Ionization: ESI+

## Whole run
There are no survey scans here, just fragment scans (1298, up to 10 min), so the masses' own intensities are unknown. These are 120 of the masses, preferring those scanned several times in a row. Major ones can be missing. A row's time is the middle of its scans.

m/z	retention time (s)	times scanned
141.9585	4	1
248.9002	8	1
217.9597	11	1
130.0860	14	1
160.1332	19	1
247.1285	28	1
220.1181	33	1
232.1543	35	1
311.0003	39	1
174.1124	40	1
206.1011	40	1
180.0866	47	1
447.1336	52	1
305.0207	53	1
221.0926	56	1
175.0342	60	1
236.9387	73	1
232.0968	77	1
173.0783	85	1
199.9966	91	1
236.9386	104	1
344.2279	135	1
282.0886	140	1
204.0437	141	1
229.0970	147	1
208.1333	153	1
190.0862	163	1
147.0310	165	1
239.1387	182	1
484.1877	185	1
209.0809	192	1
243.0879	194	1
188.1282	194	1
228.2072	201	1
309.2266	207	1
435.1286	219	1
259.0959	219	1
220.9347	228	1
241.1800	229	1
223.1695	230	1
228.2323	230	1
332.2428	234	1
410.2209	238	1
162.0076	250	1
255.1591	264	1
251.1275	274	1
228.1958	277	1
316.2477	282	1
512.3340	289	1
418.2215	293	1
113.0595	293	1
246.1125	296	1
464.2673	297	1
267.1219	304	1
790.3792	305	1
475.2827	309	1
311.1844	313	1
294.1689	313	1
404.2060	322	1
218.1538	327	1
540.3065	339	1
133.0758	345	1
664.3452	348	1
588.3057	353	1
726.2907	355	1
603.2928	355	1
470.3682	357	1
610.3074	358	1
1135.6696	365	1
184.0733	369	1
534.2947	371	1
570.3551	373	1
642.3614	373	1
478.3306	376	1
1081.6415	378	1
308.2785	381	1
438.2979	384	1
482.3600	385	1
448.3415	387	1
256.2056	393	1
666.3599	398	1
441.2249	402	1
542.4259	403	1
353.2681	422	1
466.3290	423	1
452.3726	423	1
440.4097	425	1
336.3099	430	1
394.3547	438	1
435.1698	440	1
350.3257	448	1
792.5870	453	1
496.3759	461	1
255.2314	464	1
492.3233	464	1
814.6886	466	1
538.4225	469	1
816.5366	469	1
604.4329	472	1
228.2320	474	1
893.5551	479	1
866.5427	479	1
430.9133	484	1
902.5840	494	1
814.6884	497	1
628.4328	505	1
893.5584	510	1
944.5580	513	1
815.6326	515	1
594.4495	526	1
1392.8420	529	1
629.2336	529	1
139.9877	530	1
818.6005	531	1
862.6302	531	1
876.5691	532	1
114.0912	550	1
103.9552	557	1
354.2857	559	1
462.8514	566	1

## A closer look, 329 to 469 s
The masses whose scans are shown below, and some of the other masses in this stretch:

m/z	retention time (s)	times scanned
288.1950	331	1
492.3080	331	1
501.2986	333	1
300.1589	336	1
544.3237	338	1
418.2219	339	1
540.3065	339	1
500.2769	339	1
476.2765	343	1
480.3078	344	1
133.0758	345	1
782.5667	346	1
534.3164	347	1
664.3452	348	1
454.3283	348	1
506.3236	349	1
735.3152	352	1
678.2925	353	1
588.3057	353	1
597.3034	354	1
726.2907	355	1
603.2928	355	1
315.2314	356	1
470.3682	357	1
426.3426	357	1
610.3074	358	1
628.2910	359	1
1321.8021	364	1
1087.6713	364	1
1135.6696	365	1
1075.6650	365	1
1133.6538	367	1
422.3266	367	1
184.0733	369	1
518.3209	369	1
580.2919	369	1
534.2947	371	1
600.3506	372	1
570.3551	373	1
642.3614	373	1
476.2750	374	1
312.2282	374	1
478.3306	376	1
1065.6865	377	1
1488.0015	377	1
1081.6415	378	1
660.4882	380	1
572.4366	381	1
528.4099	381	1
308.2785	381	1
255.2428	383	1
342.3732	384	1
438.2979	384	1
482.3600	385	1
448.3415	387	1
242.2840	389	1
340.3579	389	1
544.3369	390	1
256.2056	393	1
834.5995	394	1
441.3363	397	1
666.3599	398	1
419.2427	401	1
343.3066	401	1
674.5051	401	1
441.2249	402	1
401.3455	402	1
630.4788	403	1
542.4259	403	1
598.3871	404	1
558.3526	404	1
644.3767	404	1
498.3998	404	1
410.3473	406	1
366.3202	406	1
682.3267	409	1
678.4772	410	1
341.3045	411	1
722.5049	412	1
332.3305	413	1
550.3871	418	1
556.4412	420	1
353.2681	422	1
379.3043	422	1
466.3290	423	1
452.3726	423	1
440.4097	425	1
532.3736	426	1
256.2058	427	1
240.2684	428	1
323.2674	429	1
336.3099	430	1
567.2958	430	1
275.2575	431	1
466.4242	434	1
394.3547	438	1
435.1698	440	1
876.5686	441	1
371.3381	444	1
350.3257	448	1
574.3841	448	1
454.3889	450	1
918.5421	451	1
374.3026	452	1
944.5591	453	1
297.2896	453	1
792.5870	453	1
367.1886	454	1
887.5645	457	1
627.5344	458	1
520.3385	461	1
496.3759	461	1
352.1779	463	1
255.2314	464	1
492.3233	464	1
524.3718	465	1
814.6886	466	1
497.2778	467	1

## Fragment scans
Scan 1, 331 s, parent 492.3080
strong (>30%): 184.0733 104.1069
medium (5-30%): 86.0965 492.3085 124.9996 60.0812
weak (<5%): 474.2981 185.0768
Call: Lipid: LPC 16:2 (C24H46NO7P, [M+H]+).
Assigned peaks:
  60.0812 C3H10N+
  86.0965 C5H12N+
  104.1069 C5H14NO+
  124.9996 C2H6O4P+
  184.0733 C5H15NO4P+
  474.2981 C24H45NO6P+
  492.3085 precursor

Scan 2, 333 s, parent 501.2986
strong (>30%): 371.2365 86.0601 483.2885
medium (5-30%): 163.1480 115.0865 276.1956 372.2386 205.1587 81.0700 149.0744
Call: Tentative composition C25H45N2O6S+.
Assigned peaks:
  81.0700 C6H9+
  86.0601 C4H8NO+
  115.0865 C5H11N2O+
  149.0744 C5H13N2OS+
  163.1480 C12H19+
  205.1587 C14H21O+
  276.1956 C17H26NO2+
  371.2365 C19H35N2O3S+
  483.2885 C25H43N2O5S+
Structure candidates for C25H44N2O6S [M+H]+, most likely first:
  CCCCCC=CCC=CCC(O)CC(=O)SCCNC(=O)CCNC(=O)C(O)C(C)(C)CO (in silico), p=11%
  other, p=89%

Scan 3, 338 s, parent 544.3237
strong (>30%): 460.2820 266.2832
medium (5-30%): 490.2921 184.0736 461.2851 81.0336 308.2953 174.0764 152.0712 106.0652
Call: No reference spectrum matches. Candidate ion formulas, none certain: C27H50N3O4S2+ 0.17. Mass differences fit 3 H2O to 490.2921. Small ions: 152.0712 C8H10NO2+, 106.0652 C7H8N+, 81.0336 C5H5O+.

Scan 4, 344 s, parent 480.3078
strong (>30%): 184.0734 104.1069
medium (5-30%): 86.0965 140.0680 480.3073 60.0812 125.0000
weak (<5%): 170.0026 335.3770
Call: Lipid: LPC 15:1 (C23H46NO7P, [M+H]+). The chain is known only by its carbons and double bonds.
Assigned peaks:
  60.0812 C3H10N+
  86.0965 C5H12N+
  104.1069 C5H14NO+
  125.0000 C2H6O4P+
  184.0734 C5H15NO4P+
  480.3073 precursor

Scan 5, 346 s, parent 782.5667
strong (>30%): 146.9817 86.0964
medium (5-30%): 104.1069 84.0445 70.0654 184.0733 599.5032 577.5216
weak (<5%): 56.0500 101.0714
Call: Likely the lipid PC 34:1 (C42H82NO8P, [M+Na]+).
Assigned peaks:
  56.0500 C3H6N+
  70.0654 C4H8N+
  84.0445 C4H6NO+
  86.0964 C5H12N+
  104.1069 C5H14NO+
  146.9817 C2H5NaO4P+

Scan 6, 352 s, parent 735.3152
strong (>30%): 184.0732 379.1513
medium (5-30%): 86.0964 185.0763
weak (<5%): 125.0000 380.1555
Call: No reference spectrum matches. Candidate ion formulas, none certain: C30H52N2NaO17+ 0.11. Small ions: 86.0964 C5H12N+.

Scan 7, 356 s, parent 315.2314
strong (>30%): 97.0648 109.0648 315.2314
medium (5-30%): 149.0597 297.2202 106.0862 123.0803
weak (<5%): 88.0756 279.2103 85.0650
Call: Putatively progesterone (C21H30O2, [M+H]+): CC(=O)C1CCC2C3CCC4=CC(=O)CCC4(C)C3CCC12C Alternative with the same formula: CC(=O)C1CCC2C3CC=C4CC(=O)CCC4(C)C3CCC12C. (Steroids and steroid derivatives).
Assigned peaks:
  85.0650 C5H9O+
  97.0648 C6H9O+
  109.0648 C7H9O+
  123.0803 C8H11O+
  279.2103 C21H27+
  297.2202 C21H29O+
  315.2314 precursor

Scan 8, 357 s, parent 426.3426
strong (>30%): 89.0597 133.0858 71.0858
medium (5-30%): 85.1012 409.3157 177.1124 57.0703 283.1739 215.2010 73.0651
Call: [M+NH4]+ of C21H44O7; a weak lead is CCCCCCCCCOCCOCCOCCOCCOCCOCCO or something close to it. Class: Organooxygen compounds.
Assigned peaks:
  57.0703 C4H9+
  71.0858 C5H11+
  73.0651 C4H9O+
  85.1012 C6H13+
  89.0597 C4H9O2+
  133.0858 C6H13O3+
  177.1124 C8H17O4+
  215.2010 C13H27O2+
  283.1739 C12H27O7+
  409.3157 C21H45O7+
Structure candidates for C21H44O7 [M+NH4]+, most likely first:
  CCCCCCCCCOCCOCCOCCOCCOCCOCCO, p=37%
  CC(C)CCCCCCOCCOCCOCCOCCOCCOCCO (in silico), p=4%
  other, p=59%

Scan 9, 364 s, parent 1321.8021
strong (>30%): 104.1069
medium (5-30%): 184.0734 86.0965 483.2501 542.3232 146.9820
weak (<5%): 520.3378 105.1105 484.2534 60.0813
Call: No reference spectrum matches. No formula scored well. Small ions: 104.1069 C5H14NO+, 86.0965 C5H12N+. Possible markers: 104.1069 (choline).

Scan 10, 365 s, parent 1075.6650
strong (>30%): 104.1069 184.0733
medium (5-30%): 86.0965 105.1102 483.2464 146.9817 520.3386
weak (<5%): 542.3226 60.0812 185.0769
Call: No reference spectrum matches. No formula scored well. Small ions: 104.1069 C5H14NO+, 86.0965 C5H12N+. Possible markers: 104.1069 (choline).

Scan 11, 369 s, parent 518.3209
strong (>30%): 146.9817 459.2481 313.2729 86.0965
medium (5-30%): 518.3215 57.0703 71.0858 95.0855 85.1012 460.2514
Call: Ion formula C24H50NNaO7P+; adduct and structure open. Class: Glycerophospholipids.
Assigned peaks:
  57.0703 C4H9+
  71.0858 C5H11+
  85.1012 C6H13+
  86.0965 C5H12N+
  95.0855 C7H11+
  146.9817 C2H5NaO4P+
  313.2729 C19H37O3+
  459.2481 C21H41NaO7P+
  518.3215 precursor

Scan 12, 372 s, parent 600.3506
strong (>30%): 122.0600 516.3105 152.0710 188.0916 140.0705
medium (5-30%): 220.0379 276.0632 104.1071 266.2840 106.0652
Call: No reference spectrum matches. No formula scored well. Small ions: 152.0710 C8H10NO2+, 140.0705 C7H10NO2+, 122.0600 C7H8NO+, 106.0652 C7H8N+, 104.1071 C5H14NO+. Possible markers: 104.1071 (choline).

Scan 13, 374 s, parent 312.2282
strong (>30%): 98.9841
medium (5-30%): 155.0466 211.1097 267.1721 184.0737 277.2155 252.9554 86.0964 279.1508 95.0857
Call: Tentative composition C14H35NO4P+. Class: Organic phosphoric acids and derivatives.
Assigned peaks:
  95.0857 C7H11+
  98.9841 H4O4P+
  155.0466 C4H12O4P+
  184.0737 C5H15NO4P+
  211.1097 C8H20O4P+
  267.1721 C12H28O4P+
Structure candidates for C14H31O4P [M+NH4]+, most likely first:
  dibutyl hexyl phosphate, CCCCCCOP(=O)(OCCCC)OCCCC, p=11%
  butyl ethyl octyl phosphate, CCCCCCCCOP(=O)(OCC)OCCCC, p=4%
  other, p=85%

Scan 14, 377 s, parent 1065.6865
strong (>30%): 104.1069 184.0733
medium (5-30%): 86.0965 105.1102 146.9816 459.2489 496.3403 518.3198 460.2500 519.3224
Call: Lipid LPC 18:1 (C26H52NO7P, [2M+Na]+); chains and positions are not fixed. This ion alone may not settle the call.
Assigned peaks:
  86.0965 C5H12N+
  104.1069 C5H14NO+
  146.9816 C2H5NaO4P+

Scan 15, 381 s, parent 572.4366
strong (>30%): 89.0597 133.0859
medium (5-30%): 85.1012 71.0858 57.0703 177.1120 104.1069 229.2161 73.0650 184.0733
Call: Ion formula C28H62NO10+; adduct and structure open. Class: Organooxygen compounds.
Assigned peaks:
  57.0703 C4H9+
  71.0858 C5H11+
  73.0650 C4H9O+
  85.1012 C6H13+
  89.0597 C4H9O2+
  133.0859 C6H13O3+
  177.1120 C8H17O4+
  229.2161 C14H29O2+

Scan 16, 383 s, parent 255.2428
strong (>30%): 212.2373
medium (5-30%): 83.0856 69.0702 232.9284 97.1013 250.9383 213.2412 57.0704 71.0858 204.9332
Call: Tentative composition C15H31N2O+. A better scan would help confirm this.
Assigned peaks:
  57.0704 C4H9+
  69.0702 C5H9+
  71.0858 C5H11+
  83.0856 C6H11+
  97.1013 C7H13+
  212.2373 C14H30N+

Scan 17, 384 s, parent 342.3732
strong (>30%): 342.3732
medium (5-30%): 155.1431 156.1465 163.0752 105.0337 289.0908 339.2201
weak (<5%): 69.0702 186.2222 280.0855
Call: Tentative composition C22H48NO+. A better scan would help confirm this.

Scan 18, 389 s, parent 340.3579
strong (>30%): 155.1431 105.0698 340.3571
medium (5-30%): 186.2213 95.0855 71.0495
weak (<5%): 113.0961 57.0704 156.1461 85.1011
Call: Tentative composition C22H46NO+.
Assigned peaks:
  71.0495 C4H7O+
  95.0855 C7H11+
  113.0961 C7H13O+
  155.1431 C10H19O+
  186.2213 C12H28N+
  340.3571 precursor
Structure candidates for C22H46NO [M]+, most likely first:
  CCCCCCCCCC[N+](C)(C)CCCC(=O)CCCCCC (in silico), p=14%
  other, p=86%

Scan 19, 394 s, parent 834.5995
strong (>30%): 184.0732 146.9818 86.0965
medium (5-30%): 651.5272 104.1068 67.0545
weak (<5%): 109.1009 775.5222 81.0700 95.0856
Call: Tentative composition C46H86NNaO8P+. Class: Glycerophospholipids.
Assigned peaks:
  67.0545 C5H7+
  81.0700 C6H9+
  86.0965 C5H12N+
  95.0856 C7H11+
  104.1068 C5H14NO+
  109.1009 C8H13+
  146.9818 C2H5NaO4P+
  775.5222 C43H77NaO8P+

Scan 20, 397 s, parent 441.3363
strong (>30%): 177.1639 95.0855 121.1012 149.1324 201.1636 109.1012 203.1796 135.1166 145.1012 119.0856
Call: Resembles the [M+H-2H2O]+ spectrum of Obeticholic acid (CCC1C(O)C2C3CCC(C(C)CCC(=O)O)C3(C)CCC2C2(C)CCC(O)CC12, m/z 385.3101); the precursor differs by +C3H4O. Ion formula C29H45O3+. The link is tentative.
Assigned peaks:
  95.0855 C7H11+
  109.1012 C8H13+
  119.0856 C9H11+
  121.1012 C9H13+
  135.1166 C10H15+
  145.1012 C11H13+
  149.1324 C11H17+
  177.1639 C13H21+
  201.1636 C15H21+
  203.1796 C15H23+

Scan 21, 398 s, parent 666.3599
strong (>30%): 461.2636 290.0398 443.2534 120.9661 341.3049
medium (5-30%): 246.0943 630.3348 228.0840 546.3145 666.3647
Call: Tentative composition C29H58NNaO12P+.
Assigned peaks:
  228.0840 C8H15NNaO5+
  246.0943 C8H17NNaO6+
  290.0398 C8H14NNaO7P+
  341.3049 C21H41O3+
  443.2534 C21H41NaO6P+
  461.2636 C21H43NaO7P+
  546.3145 C25H50NNaO8P+
  666.3647 precursor

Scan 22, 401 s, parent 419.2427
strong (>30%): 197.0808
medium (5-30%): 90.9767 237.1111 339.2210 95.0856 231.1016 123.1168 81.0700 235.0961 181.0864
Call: Ion formula C24H35O6+; adduct and structure open. Class: Prenol lipids.
Assigned peaks:
  81.0700 C6H9+
  95.0856 C7H11+
  123.1168 C9H15+
  181.0864 C10H13O3+
  197.0808 C10H13O4+
  231.1016 C14H15O3+
  235.0961 C13H15O4+
  237.1111 C13H17O4+

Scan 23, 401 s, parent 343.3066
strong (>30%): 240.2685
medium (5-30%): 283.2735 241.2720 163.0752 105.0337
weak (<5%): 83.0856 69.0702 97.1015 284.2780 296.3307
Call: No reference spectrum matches. Candidate ion formulas, none certain: C18H39N4O2+ 0.62. If right, neutral C18H38N4O2, [M+H]+. If C18H39N4O2+: fragments: 283.2735 C17H35N2O+, 240.2685 C16H34N+, 163.0752 C10H11O2+, 105.0337 C7H5O+, 83.0856 C6H11+.

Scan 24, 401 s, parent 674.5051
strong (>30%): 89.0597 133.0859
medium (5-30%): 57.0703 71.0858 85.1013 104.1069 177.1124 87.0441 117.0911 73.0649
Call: [M+NH4]+ of C33H68O12; a weak lead is CCCCCCCCCCCOCCOCCOCCOCCOCCOCCOCCOCCOCCOCCOCCO or something close to it. Class: Organooxygen compounds.
Assigned peaks:
  57.0703 C4H9+
  71.0858 C5H11+
  73.0649 C4H9O+
  85.1013 C6H13+
  87.0441 C4H7O2+
  89.0597 C4H9O2+
  117.0911 C6H13O2+
  133.0859 C6H13O3+
  177.1124 C8H17O4+

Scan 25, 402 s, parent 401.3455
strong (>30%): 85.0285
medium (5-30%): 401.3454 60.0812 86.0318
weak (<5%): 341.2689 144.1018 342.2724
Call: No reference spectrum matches. No formula scored well. Small ions: 85.0285 C4H5O2+, 60.0812 C3H10N+. Possible markers: 85.0285 (the acylcarnitine marker).

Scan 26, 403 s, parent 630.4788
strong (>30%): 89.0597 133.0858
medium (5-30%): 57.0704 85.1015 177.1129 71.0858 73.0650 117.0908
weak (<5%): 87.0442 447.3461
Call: [M+NH4]+ of C31H64O11; a weak lead is CCCCCCCCCCCOCCOCCOCCOCCOCCOCCOCCOCCOCCOCCO or something close to it. Class: Organooxygen compounds.
Assigned peaks:
  57.0704 C4H9+
  71.0858 C5H11+
  73.0650 C4H9O+
  85.1015 C6H13+
  87.0442 C4H7O2+
  89.0597 C4H9O2+
  117.0908 C6H13O2+
  133.0858 C6H13O3+
  177.1129 C8H17O4+

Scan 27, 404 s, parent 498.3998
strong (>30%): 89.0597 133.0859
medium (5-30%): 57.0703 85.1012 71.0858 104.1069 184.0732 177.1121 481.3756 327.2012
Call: Ion C25H56NO8+, likely [M+NH4]+ of C25H52O8; structure open. Class: Organooxygen compounds.
Assigned peaks:
  57.0703 C4H9+
  71.0858 C5H11+
  85.1012 C6H13+
  89.0597 C4H9O2+
  133.0859 C6H13O3+
  177.1121 C8H17O4+
  327.2012 C14H31O8+
  481.3756 C25H53O8+
Structure candidates for C25H52O8 [M+NH4]+, most likely first:
  CCCCCCCCCCCOCCOCCOCCOCCOCCOCCOCCO, p=55%
  other, p=45%

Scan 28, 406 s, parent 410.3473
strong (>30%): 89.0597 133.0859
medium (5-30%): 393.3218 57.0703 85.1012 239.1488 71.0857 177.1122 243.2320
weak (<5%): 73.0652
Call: Ion C21H48NO6+, likely [M+NH4]+ of C21H44O6; structure open. Class: Organooxygen compounds.
Assigned peaks:
  57.0703 C4H9+
  71.0857 C5H11+
  73.0652 C4H9O+
  85.1012 C6H13+
  239.1488 C10H23O6+
  393.3218 C21H45O6+
Structure candidates for C21H44O6 [M+NH4]+, most likely first:
  2-[2-[2-[2-(2-undecoxyethoxy)ethoxy]ethoxy]ethoxy]ethanol, CCCCCCCCCCCOCCOCCOCCOCCOCCO, p=56%
  CC(C)CCCCCCCCOCCOCCOCCOCCOCCO, p=6%
  CCCCCCCC(C)CCOCCOCCOCCOCCOCCO, p=5%
  CCC(C)CCCCCCCOCCOCCOCCOCCOCCO, p=5%
  other, p=28%

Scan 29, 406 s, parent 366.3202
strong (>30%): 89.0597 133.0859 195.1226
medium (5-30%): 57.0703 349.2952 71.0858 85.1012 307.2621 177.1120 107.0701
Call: [M+NH4]+ of C19H40O5; a weak lead is 2-[2-[2-(2-undecoxyethoxy)ethoxy]ethoxy]ethanol, CCCCCCCCCCCOCCOCCOCCOCCO or something close to it. Class: Organooxygen compounds.
Assigned peaks:
  57.0703 C4H9+
  71.0858 C5H11+
  85.1012 C6H13+
  107.0701 C4H11O3+
  195.1226 C8H19O5+
  349.2952 C19H41O5+
Structure candidates for C19H40O5 [M+NH4]+, most likely first:
  2-[2-[2-(2-undecoxyethoxy)ethoxy]ethoxy]ethanol, CCCCCCCCCCCOCCOCCOCCOCCO, p=46%
  2-[2-[2-[2-(9-methyldecoxy)ethoxy]ethoxy]ethoxy]ethanol, CC(C)CCCCCCCCOCCOCCOCCOCCO, p=4%
  other, p=50%

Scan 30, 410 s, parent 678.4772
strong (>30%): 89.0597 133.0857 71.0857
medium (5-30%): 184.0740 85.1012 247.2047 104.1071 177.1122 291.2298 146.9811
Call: Ion C35H68NO11+, likely [M+NH4]+ of C35H64O11; structure open. Class: Phenol ethers.
Assigned peaks:
  71.0857 C5H11+
  85.1012 C6H13+
  89.0597 C4H9O2+
  133.0857 C6H13O3+
  177.1122 C8H17O4+
  247.2047 C17H27O+
Structure candidates for C35H64O11 [M+NH4]+, most likely first:
  CCCCCCCCCc1ccc(OCCOCCOCCOCCOCCOCCOCCOCCOCCOCCO)cc1, p=29%
  CCCCCCC(C)(C)c1ccc(OCCOCCOCCOCCOCCOCCOCCOCCOCCOCCO)cc1, p=14%
  CC(C)C(C)CC(C)(C)c1ccc(OCCOCCOCCOCCOCCOCCOCCOCCOCCOCCO)cc1, p=6%
  CC(C)CCCCCCc1ccc(OCCOCCOCCOCCOCCOCCOCCOCCOCCOCCO)cc1, p=3%
  other, p=48%

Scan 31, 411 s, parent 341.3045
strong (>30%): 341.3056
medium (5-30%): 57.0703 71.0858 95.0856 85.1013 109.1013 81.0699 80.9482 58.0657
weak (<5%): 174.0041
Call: Ion formula C21H41O3+; adduct and structure open. Class: Glycerolipids.
Assigned peaks:
  57.0703 C4H9+
  71.0858 C5H11+
  81.0699 C6H9+
  85.1013 C6H13+
  95.0856 C7H11+
  109.1013 C8H13+
  341.3056 precursor

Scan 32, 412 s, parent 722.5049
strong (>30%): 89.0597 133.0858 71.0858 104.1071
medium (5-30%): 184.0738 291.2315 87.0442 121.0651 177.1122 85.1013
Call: Ion formula C37H72NO12+; adduct and structure open. Class: Phenol ethers.
Assigned peaks:
  71.0858 C5H11+
  85.1013 C6H13+
  87.0442 C4H7O2+
  89.0597 C4H9O2+
  121.0651 C8H9O+
  133.0858 C6H13O3+
  177.1122 C8H17O4+
  291.2315 C19H31O2+

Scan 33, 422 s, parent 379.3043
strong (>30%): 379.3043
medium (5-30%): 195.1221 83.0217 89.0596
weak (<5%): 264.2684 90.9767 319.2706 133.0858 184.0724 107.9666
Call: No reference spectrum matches. No formula scored well. Small ions: 133.0858 C6H13O3+, 89.0596 C4H9O2+. Possible markers: 133.0858 (polyethylene glycol unit), 89.0596 (polyethylene glycol unit).

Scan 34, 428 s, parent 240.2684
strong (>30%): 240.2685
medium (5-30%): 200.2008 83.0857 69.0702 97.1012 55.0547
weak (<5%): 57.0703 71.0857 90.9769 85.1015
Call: Ion formula C16H34N+; adduct and structure open.
Assigned peaks:
  55.0547 C4H7+
  57.0703 C4H9+
  69.0702 C5H9+
  71.0857 C5H11+
  83.0857 C6H11+
  85.1015 C6H13+
  97.1012 C7H13+
  240.2685 precursor

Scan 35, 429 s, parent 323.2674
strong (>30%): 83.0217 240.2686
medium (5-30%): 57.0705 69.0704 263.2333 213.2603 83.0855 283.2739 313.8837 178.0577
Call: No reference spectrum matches. No formula scored well. Small ions: 83.0855 C6H11+, 69.0704 C5H9+, 57.0705 C4H9+.

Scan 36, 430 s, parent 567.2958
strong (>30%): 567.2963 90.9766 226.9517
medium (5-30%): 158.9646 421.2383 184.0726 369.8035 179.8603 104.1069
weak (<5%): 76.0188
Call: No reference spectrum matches. No formula scored well. Mass differences fit C6H10O4 to 421.2383. Small ions: 104.1069 C5H14NO+.

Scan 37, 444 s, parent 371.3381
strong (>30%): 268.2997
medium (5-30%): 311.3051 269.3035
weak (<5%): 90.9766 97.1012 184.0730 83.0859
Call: Tentative composition C20H43N4O2+.
Assigned peaks:
  268.2997 C18H38N+
  311.3051 C19H39N2O+

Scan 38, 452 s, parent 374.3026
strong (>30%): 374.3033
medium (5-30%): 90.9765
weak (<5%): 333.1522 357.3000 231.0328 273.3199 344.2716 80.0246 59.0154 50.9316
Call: Ion formula C22H41NNaO2+; adduct and structure open. This ion alone may not settle the call.

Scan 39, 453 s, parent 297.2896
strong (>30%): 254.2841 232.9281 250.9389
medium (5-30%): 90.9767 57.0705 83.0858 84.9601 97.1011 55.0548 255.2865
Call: Tentative composition C18H37N2O+.
Assigned peaks:
  55.0548 C4H7+
  57.0705 C4H9+
  83.0858 C6H11+
  97.1011 C7H13+
  254.2841 C17H36N+

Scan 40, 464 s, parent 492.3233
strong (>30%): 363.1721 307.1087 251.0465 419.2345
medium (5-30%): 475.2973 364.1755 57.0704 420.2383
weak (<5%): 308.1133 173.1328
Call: [M+NH4]+ of C28H43O4P; best candidate, uncertain: bis(2,4-ditert-butylphenyl) hydrogen phosphate, CC(C)(C)c1ccc(OP(=O)(O)Oc2ccc(C(C)(C)C)cc2C(C)(C)C)c(C(C)(C)C)c1. Class: Organic phosphoric acids and derivatives.
Assigned peaks:
  57.0704 C4H9+
  251.0465 C12H12O4P+
  307.1087 C16H20O4P+
  363.1721 C20H28O4P+
  419.2345 C24H36O4P+
  475.2973 C28H44O4P+
Structure candidates for C28H43O4P [M+NH4]+, most likely first:
  bis(2,4-ditert-butylphenyl) hydrogen phosphate, CC(C)(C)c1ccc(OP(=O)(O)Oc2ccc(C(C)(C)C)cc2C(C)(C)C)c(C(C)(C)C)c1, p=64%
  bis(2,6-ditert-butylphenyl) hydrogen phosphate, CC(C)(C)c1cccc(C(C)(C)C)c1OP(=O)(O)Oc1c(C(C)(C)C)cccc1C(C)(C)C, p=4%
  bis(3,5-ditert-butylphenyl) hydrogen phosphate, CC(C)(C)c1cc(OP(=O)(O)Oc2cc(C(C)(C)C)cc(C(C)(C)C)c2)cc(C(C)(C)C)c1, p=3%
  other, p=29%

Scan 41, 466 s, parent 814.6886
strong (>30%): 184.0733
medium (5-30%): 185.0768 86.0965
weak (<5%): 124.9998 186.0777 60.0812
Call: Lipid SM 42:2;O2 (C47H93N2O6P, [M+H]+); chains and positions are not fixed. The selected precursor is its M+1 isotope peak.

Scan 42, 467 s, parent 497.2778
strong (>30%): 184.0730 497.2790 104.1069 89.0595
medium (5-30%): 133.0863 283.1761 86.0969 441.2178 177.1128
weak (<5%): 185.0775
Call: Elutes with scan 40, and the two masses fit one molecule, C28H43O4P, as [M+NH4]+ there and [M+Na]+ here. Going by this scan only: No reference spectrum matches. No formula scored well. Small ions: 133.0863 C6H13O3+, 104.1069 C5H14NO+, 89.0595 C4H9O2+, 86.0969 C5H12N+. Possible markers: 133.0863 (polyethylene glycol unit), 104.1069 (choline), 89.0595 (polyethylene glycol unit).

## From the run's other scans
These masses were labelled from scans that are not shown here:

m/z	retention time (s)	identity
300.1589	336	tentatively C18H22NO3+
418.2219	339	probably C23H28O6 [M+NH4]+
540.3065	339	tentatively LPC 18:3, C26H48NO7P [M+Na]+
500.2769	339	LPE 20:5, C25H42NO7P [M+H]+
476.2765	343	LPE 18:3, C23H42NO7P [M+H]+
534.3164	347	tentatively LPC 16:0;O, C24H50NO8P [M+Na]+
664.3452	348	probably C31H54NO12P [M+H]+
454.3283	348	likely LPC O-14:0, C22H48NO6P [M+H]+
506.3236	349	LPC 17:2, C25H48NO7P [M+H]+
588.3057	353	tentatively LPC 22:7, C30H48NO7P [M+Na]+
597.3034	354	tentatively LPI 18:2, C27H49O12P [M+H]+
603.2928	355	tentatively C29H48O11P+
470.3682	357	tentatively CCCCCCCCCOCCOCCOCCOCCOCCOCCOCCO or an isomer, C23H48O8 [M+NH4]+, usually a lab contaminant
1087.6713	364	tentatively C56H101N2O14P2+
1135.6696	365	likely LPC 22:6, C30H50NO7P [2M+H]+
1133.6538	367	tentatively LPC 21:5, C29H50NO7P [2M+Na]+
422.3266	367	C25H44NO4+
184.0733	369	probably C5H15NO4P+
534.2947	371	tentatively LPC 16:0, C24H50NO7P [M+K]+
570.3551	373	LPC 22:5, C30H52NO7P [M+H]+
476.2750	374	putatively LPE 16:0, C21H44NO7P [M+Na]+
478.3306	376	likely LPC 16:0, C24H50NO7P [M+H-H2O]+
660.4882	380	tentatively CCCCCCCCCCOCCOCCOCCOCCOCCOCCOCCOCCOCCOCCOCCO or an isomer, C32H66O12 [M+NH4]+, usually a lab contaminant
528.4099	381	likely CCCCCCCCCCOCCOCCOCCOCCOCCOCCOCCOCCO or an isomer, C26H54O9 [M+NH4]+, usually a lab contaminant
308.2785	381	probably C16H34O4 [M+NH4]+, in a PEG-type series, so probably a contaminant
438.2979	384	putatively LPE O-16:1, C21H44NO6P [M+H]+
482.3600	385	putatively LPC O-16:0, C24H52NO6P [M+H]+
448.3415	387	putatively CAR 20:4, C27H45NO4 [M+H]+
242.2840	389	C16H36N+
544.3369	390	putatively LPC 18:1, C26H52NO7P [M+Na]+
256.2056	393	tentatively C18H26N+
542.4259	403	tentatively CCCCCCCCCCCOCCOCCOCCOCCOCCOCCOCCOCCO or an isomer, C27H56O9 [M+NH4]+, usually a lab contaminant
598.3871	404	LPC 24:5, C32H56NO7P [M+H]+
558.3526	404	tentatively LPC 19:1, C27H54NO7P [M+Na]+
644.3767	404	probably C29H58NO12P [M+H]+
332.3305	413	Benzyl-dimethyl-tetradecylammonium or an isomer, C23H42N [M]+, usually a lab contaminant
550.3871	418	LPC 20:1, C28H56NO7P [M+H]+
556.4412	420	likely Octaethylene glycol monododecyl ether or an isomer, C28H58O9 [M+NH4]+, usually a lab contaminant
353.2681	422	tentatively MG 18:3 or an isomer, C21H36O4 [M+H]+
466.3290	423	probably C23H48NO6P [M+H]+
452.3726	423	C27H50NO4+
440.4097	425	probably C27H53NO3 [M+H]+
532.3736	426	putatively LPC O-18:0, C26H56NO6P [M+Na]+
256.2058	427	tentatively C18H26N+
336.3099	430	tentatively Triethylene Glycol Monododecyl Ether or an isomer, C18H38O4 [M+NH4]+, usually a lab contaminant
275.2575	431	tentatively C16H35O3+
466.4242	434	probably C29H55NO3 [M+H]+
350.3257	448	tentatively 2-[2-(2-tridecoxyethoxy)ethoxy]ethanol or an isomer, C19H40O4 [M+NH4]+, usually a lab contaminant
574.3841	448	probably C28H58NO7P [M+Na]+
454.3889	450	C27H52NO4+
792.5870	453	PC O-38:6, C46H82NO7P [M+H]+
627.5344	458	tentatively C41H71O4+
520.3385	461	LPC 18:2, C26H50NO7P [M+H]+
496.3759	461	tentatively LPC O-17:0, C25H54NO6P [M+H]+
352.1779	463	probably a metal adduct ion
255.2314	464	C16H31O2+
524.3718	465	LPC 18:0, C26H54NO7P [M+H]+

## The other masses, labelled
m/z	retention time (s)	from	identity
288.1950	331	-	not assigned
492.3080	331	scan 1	LPC 16:2, C24H46NO7P [M+H]+
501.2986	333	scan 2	tentatively C25H45N2O6S+
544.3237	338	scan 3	not assigned
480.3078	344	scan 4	LPC 15:1, C23H46NO7P [M+H]+
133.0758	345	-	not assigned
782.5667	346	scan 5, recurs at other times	likely PC 34:1, C42H82NO8P [M+Na]+ (perhaps background, or a peak's tail)
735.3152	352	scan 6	not assigned
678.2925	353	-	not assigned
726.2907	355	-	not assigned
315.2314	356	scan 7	putatively progesterone or an isomer, C21H30O2 [M+H]+
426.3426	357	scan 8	tentatively CCCCCCCCCOCCOCCOCCOCCOCCOCCO or an isomer, C21H44O7 [M+NH4]+, usually a lab contaminant
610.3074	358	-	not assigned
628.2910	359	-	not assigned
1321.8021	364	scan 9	not assigned
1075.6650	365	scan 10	not assigned
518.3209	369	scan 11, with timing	probably [M+Na]+ of the molecule that gives 534.2947 (tentatively LPC 16:0)
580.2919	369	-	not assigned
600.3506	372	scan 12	not assigned
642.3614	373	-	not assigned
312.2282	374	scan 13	tentatively C14H35NO4P+
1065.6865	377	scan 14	likely LPC 18:1, C26H52NO7P [2M+Na]+
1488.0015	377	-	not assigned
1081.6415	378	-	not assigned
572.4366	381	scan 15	C28H62NO10+, in a PEG-type series, so probably a contaminant
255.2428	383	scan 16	tentatively C15H31N2O+
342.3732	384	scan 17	tentatively C22H48NO+
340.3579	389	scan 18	tentatively C22H46NO+
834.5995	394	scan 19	tentatively C46H86NNaO8P+
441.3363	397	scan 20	C29H45O3+
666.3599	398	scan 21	tentatively C29H58NNaO12P+
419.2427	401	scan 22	C24H35O6+
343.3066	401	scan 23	not assigned
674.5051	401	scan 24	tentatively CCCCCCCCCCCOCCOCCOCCOCCOCCOCCOCCOCCOCCOCCOCCO or an isomer, C33H68O12 [M+NH4]+, usually a lab contaminant
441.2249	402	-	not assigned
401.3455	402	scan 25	not assigned
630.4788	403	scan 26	tentatively CCCCCCCCCCCOCCOCCOCCOCCOCCOCCOCCOCCOCCOCCO or an isomer, C31H64O11 [M+NH4]+, usually a lab contaminant
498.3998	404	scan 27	probably C25H52O8 [M+NH4]+, in a PEG-type series, so probably a contaminant
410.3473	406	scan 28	probably C21H44O6 [M+NH4]+, in a PEG-type series, so probably a contaminant
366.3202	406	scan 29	tentatively 2-[2-[2-(2-undecoxyethoxy)ethoxy]ethoxy]ethanol or an isomer, C19H40O5 [M+NH4]+, usually a lab contaminant
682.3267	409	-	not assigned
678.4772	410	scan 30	probably C35H64O11 [M+NH4]+
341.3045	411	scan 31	C21H41O3+
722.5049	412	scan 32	C37H72NO12+
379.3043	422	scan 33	not assigned
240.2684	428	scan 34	C16H34N+
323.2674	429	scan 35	not assigned
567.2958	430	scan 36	not assigned
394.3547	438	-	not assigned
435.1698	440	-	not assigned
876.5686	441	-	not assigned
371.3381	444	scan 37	tentatively C20H43N4O2+
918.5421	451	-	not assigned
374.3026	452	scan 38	probably C22H41NNaO2+
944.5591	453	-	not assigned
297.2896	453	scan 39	tentatively C18H37N2O+
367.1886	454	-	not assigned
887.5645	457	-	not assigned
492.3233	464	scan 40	tentatively bis(2,4-ditert-butylphenyl) hydrogen phosphate, C28H43O4P [M+NH4]+, usually a lab contaminant
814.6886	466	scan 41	perhaps an isotope peak of C47H94N2O6P+
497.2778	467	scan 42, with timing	probably [M+Na]+ of the molecule that gives 492.3233 (C28H43O4P), usually a lab contaminant

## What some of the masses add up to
- At 371 s, 2 masses probably come from one molecule, tentatively LPC 16:0 (C24H50NO7P): 534.2947 [M+K]+ and 518.3209 [M+Na]+.
- At 464 s, 2 masses probably come from one molecule, tentatively bis(2,4-ditert-butylphenyl) hydrogen phosphate (C28H43O4P), usually a lab contaminant: 492.3233 [M+NH4]+ and 497.2778 [M+Na]+.